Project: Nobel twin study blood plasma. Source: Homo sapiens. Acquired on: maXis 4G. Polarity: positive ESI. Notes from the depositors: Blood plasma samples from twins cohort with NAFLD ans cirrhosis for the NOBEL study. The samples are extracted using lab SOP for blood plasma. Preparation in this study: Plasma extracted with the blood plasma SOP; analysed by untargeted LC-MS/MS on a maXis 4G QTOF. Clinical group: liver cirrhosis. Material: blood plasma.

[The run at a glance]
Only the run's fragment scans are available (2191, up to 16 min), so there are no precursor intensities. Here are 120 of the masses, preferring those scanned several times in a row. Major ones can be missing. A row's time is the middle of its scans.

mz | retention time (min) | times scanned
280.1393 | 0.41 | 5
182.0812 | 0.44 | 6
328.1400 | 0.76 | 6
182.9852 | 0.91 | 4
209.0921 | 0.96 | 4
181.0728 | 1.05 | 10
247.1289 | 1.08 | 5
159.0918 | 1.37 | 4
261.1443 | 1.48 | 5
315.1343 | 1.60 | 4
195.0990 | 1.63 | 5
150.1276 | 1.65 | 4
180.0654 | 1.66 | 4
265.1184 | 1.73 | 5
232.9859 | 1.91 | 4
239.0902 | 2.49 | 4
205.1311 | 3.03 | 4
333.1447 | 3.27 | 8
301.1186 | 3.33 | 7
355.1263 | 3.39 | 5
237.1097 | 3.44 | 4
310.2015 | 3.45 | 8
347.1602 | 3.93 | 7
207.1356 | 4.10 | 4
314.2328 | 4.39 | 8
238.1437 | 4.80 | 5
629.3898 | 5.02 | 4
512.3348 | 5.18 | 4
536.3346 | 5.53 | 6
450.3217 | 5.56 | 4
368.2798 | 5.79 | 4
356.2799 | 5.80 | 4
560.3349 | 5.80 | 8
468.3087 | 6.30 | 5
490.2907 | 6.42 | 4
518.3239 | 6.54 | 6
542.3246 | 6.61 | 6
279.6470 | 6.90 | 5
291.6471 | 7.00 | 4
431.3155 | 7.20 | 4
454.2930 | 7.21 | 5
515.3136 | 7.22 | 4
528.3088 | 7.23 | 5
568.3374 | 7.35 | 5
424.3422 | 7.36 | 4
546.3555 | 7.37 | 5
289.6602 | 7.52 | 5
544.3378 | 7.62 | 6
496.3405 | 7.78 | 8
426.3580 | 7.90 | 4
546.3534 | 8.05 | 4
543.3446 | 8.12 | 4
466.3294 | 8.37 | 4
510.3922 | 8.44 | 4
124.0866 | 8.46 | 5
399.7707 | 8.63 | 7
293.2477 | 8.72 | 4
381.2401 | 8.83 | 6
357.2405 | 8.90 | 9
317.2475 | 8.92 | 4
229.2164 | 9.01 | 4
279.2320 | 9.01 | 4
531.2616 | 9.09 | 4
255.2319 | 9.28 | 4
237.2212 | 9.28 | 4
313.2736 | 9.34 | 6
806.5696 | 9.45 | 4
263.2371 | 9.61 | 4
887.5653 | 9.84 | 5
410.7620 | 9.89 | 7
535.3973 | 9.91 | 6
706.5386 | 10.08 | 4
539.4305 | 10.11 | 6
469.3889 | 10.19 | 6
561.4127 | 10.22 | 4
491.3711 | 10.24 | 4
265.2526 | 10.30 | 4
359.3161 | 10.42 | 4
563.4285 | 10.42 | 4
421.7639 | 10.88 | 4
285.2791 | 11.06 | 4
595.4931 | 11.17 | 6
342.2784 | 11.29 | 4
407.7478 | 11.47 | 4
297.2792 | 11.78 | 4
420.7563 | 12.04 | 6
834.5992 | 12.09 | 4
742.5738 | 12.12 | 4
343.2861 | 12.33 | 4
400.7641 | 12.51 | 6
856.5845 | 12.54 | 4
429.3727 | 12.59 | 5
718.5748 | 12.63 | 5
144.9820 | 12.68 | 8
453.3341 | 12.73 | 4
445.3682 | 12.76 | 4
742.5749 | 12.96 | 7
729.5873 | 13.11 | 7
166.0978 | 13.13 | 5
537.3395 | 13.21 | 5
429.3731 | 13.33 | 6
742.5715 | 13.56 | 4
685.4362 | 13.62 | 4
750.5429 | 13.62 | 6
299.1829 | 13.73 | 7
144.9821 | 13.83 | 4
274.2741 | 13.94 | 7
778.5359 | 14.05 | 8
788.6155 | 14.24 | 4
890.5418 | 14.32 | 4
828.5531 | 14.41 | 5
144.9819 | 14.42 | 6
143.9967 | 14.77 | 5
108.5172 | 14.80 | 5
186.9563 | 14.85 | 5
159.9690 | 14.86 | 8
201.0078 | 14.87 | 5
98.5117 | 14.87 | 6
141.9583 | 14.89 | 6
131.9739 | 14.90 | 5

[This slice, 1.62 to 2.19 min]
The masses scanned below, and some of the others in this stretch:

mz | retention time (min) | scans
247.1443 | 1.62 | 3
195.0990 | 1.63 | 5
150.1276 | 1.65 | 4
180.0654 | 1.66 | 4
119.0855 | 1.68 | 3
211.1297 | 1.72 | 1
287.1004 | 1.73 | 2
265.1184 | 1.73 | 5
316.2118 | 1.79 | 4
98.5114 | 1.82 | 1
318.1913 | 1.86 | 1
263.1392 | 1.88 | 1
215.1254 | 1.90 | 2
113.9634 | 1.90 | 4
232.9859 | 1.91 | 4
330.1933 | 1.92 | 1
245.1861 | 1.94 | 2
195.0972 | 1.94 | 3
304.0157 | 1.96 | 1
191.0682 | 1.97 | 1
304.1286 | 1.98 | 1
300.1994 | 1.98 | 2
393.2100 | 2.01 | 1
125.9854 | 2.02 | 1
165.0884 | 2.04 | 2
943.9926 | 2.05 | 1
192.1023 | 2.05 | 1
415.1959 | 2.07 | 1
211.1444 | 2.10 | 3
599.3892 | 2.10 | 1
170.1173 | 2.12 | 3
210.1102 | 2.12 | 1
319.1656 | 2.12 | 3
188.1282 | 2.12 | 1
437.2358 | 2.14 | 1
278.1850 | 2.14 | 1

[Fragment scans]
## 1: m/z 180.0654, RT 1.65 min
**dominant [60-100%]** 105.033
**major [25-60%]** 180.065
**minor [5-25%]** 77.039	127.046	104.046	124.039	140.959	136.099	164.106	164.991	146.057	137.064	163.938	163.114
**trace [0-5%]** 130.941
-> Likely formula C9H9NO3 ([M+H]+, ion C9H10NO3+).
Possible structures for C9H9NO3 [M+H]+ (probability): Hippuric acid, O=C(O)CNC(=O)c1ccccc1, p=0.33; O=C(O)CNC=C1C=CC=CC1=O, p=0.04; none of these, p=0.63
Assigned peaks: 77.039 C6H5+; 105.033 C7H5O+ (loss of C2H5NO2); 124.039 C6H6NO2+ (loss of C3H4O); 180.065 C9H10NO3+ precursor

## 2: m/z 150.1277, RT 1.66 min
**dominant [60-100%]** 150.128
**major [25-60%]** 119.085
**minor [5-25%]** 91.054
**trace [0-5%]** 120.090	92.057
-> Ion formula C10H16N+; adduct and structure open.
Assigned peaks: 91.054 C7H7+ (loss of C3H9N); 119.085 C9H11+ (loss of CH5N); 150.128 C10H16N+ precursor

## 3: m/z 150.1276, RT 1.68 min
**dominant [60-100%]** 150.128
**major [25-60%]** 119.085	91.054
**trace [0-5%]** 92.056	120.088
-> Ion formula C10H16N+; adduct and structure open.
Assigned peaks: 91.054 C7H7+ (loss of C3H9N); 119.085 C9H11+ (loss of CH5N); 150.128 C10H16N+ precursor

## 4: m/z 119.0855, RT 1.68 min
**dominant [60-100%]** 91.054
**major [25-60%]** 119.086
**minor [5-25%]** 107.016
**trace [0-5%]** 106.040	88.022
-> Ion formula C9H11+; adduct and structure open. May be an in-source fragment.
Assigned peaks: 91.054 C7H7+ (loss of C2H4); 119.086 C9H11+ precursor

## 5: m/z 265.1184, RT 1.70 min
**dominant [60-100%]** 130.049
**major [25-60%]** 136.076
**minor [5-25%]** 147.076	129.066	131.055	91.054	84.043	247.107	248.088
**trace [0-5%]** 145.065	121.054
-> Phenylacetylglutamine, NC(=O)CCC(NC(=O)Cc1ccccc1)C(=O)O; C13H16N2O4, [M+H]+. No standard was run.
Possible structures for C13H16N2O4 [M+H]+ (probability): Phenylacetylglutamine, NC(=O)CCC(NC(=O)Cc1ccccc1)C(=O)O, p=0.92; none of these, p=0.08
Assigned peaks: 91.054 C7H7+ benzyl/tropylium; 129.066 C5H9N2O2+; 130.049 C5H8NO3+ (piece *C(CCC(N)=O)C(=O)O); 136.076 C8H10NO+ (piece *NC(=O)Cc1ccccc1); 145.065 C10H9O+; 147.076 C5H11N2O3+ (piece *NC(CCC(N)=O)C(=O)O); 247.107 C13H15N2O3+ (loss of H2O)

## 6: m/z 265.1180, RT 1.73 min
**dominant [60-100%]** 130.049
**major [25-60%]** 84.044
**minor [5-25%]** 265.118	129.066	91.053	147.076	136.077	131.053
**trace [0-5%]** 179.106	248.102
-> Phenylacetylglutamine, NC(=O)CCC(NC(=O)Cc1ccccc1)C(=O)O; C13H16N2O4, [M+H]+. No standard was run. Class: Carboxylic acids and derivatives.
Possible structures for C13H16N2O4 [M+H]+ (probability): Phenylacetylglutamine, NC(=O)CCC(NC(=O)Cc1ccccc1)C(=O)O, p=0.92; none of these, p=0.08
Assigned peaks: 84.044 C4H6NO+; 129.066 C5H9N2O2+; 130.049 C5H8NO3+ (piece *C(CCC(N)=O)C(=O)O); 147.076 C5H11N2O3+ (piece *NC(CCC(N)=O)C(=O)O); 179.106 C11H15O2+ (loss of C2H2N2O2); 265.118 C13H17N2O4+ precursor

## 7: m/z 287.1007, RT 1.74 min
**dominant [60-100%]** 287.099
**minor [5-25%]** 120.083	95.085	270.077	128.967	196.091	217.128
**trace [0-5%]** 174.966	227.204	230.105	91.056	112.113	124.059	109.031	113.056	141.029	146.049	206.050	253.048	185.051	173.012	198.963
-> Comes out with scan 5, and together they fit one molecule, C13H16N2O4, as [M+H]+ there and [M+Na]+ here. That would make the ion C13H16N2NaO4+.

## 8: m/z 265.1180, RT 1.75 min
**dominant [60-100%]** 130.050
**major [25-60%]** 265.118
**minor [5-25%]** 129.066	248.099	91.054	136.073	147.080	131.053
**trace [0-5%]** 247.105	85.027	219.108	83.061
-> [M+H]+ of C13H16N2O4; best candidate, uncertain: Phenylacetylglutamine, NC(=O)CCC(NC(=O)Cc1ccccc1)C(=O)O. A better scan would help confirm this.
Possible structures for C13H16N2O4 [M+H]+ (probability): Phenylacetylglutamine, NC(=O)CCC(NC(=O)Cc1ccccc1)C(=O)O, p=0.52; none of these, p=0.48
Assigned peaks: 91.054 C7H7+; 129.066 C5H9N2O2+; 130.050 C5H8NO3+; 147.080 C10H11O+; 265.118 C13H17N2O4+ precursor

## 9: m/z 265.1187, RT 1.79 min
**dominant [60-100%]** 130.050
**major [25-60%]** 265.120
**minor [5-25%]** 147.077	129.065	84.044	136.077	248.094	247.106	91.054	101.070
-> Putatively Phenylacetylglutamine (C13H16N2O4, [M+H]+): N=C(O)CCC(N=C(O)Cc1ccccc1)C(=O)O.
Assigned peaks: 84.044 C4H6NO+; 91.054 C7H7+ benzyl/tropylium; 129.065 C5H9N2O2+; 130.050 C5H8NO3+ (piece *C(CCC(=N)O)C(=O)O); 247.106 C13H15N2O3+ (loss of H2O); 265.120 C13H17N2O4+ precursor

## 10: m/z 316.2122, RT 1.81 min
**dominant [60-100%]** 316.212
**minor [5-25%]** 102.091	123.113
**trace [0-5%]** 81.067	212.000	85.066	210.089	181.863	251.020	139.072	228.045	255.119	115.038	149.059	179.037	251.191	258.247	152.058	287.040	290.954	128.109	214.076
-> Best ion formula, uncertain: C16H30NO5+.
Possible structures for C16H29NO5 [M+H]+ (probability): COC(=O)CCC(=O)OCCN1C(C)(C)CC(O)CC1(C)C, p=0.19; none of these, p=0.81
Assigned peaks: 102.091 C5H12NO+; 115.038 C5H7O3+; 149.059 C9H9O2+; 316.212 C16H30NO5+ precursor

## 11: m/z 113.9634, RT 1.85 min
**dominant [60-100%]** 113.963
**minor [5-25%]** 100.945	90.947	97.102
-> Reads as iron adduct ion (FeC2H4NO+). A better scan would help confirm this.

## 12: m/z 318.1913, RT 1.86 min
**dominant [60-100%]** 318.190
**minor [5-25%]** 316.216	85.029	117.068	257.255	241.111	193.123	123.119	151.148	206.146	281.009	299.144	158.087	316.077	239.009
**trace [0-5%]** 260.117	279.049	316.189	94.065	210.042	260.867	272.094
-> Best ion formula, uncertain: C15H28NO6+. A better scan would help confirm this.

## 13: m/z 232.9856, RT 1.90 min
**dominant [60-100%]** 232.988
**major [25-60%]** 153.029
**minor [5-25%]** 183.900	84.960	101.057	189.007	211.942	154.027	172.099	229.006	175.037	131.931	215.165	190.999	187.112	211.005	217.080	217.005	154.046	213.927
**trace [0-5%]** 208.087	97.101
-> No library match. No formula scored well. Neutral losses: SO3 to 153.029. By mass alone: 153.029 C6H5N2O3+.

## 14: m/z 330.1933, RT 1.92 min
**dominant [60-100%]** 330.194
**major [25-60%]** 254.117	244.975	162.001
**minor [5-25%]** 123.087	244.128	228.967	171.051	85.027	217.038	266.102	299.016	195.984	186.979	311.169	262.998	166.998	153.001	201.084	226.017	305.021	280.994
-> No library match. No formula scored well.

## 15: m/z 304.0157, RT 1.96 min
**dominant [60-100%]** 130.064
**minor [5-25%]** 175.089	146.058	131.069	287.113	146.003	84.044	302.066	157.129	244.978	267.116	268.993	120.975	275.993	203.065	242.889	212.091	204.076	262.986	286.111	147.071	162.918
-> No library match. No formula scored well. By mass alone: 84.044 C4H6NO+.

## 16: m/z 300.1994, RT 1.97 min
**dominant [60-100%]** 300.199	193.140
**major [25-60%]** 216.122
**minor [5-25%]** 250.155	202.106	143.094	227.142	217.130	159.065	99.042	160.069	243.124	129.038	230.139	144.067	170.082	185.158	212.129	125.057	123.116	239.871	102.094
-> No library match. No formula scored well. By mass alone: 123.116 C9H15+.

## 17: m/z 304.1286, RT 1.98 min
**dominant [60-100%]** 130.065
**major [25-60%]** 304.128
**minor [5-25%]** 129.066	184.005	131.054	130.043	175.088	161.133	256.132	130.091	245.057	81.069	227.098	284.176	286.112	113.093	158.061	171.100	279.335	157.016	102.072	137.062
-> Likely formula C15H17N3O4 ([M+H]+, ion C15H18N3O4+). A better scan would help confirm this.
Possible structures for C15H17N3O4 [M+H]+ (probability): indol-3-ylacetylglutamine, NC(=O)CCC(NC(=O)Cc1c[nH]c2ccccc12)C(=O)O, p=0.29; none of these, p=0.71
Assigned peaks: 81.069 C6H9+; 129.066 C5H9N2O2+; 130.065 C9H8N+; 304.128 C15H18N3O4+ precursor

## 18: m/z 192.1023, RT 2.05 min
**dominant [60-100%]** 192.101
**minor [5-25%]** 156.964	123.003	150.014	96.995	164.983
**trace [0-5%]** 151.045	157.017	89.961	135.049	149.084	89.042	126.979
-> Ion formula C11H14NO2+; adduct and structure open. A better scan would help confirm this.

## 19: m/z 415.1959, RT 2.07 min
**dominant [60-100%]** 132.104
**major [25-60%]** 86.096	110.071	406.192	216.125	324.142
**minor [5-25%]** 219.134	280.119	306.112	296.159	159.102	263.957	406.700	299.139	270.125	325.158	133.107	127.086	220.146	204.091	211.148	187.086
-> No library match. No formula scored well. By mass alone: 127.086 C6H11N2O+, 110.071 C5H8N3+, 86.096 C5H12N+.

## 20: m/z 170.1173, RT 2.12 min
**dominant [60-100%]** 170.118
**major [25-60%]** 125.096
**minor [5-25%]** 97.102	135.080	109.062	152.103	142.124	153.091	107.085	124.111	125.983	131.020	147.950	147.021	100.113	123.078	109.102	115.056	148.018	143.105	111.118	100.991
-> Likely formula C9H15NO2 ([M+H]+, ion C9H16NO2+).

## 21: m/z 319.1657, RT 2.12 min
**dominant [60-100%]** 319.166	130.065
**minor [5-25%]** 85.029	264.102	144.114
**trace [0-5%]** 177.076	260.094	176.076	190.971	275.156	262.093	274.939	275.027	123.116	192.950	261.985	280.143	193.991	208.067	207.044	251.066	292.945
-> Likely formula C17H22N2O4 ([M+H]+, ion C17H23N2O4+). A better scan would help confirm this.
Possible structures for C17H22N2O4 [M+H]+ (probability): C[N+](C)(C)CC(CC(=O)[O-])OC(=O)Cc1c[nH]c2ccccc12, p=0.14; none of these, p=0.86
Assigned peaks: 85.029 C4H5O2+; 123.116 C9H15+; 130.065 C9H8N+; 319.166 C17H23N2O4+ precursor

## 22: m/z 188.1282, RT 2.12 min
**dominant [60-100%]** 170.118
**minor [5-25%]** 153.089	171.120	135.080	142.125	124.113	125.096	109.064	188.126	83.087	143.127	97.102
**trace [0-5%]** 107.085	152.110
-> Ion formula C9H18NO3+; adduct and structure open. A better scan would help confirm this.

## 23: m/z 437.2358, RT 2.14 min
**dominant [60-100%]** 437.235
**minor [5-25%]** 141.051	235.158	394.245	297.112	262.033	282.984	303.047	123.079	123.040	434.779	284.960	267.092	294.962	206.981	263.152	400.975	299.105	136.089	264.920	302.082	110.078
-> Ion formula C18H38NaO10+; adduct and structure open. Another ion of the same compound would help confirm this.

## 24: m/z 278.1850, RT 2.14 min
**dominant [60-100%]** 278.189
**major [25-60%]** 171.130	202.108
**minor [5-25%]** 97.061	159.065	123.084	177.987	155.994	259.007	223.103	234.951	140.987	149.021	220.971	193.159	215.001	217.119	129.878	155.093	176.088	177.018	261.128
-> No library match. No formula scored well.

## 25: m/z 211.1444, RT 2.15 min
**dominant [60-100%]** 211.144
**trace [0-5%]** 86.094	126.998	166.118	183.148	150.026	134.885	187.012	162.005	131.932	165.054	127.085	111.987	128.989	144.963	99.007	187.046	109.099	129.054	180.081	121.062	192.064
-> Best ion formula, uncertain: C11H19N2O2+.

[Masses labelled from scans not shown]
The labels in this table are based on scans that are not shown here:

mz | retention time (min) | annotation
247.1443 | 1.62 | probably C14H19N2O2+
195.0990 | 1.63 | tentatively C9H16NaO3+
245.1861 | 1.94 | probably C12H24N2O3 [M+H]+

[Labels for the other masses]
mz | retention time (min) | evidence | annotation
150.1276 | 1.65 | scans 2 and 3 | C10H16N+
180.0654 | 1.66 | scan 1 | probably C9H9NO3 [M+H]+
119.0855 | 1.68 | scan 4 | C9H11+
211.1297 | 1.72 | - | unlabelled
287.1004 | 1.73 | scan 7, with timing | probably [M+Na]+ of the molecule that gives 265.1184 (Phenylacetylglutamine)
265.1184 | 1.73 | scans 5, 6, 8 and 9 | Phenylacetylglutamine, C13H16N2O4 [M+H]+
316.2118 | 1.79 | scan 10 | tentatively C16H30NO5+
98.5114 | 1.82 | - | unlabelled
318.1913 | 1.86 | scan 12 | tentatively C15H28NO6+
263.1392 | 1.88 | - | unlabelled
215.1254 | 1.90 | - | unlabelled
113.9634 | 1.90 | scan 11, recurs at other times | probably an iron adduct ion (perhaps background, or a peak's tail)
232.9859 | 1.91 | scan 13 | unlabelled
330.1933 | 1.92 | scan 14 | unlabelled
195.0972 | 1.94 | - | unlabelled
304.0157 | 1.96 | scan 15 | unlabelled
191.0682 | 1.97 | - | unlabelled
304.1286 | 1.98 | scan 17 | probably C15H17N3O4 [M+H]+
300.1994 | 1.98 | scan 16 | unlabelled
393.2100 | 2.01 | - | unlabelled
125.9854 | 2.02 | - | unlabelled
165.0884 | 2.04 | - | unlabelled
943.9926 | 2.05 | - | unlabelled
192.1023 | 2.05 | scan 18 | probably C11H14NO2+
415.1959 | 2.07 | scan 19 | unlabelled
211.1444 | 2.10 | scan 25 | tentatively C11H19N2O2+
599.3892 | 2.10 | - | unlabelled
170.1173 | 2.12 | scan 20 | probably C9H15NO2 [M+H]+
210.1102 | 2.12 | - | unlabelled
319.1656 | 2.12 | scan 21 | probably C17H22N2O4 [M+H]+
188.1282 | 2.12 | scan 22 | probably C9H18NO3+
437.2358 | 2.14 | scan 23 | probably C18H38NaO10+
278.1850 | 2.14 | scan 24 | unlabelled

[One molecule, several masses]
- At 1.73 min, 2 masses probably come from one molecule, Phenylacetylglutamine (C13H16N2O4): 265.1184 [M+H]+ and 287.1004 [M+Na]+.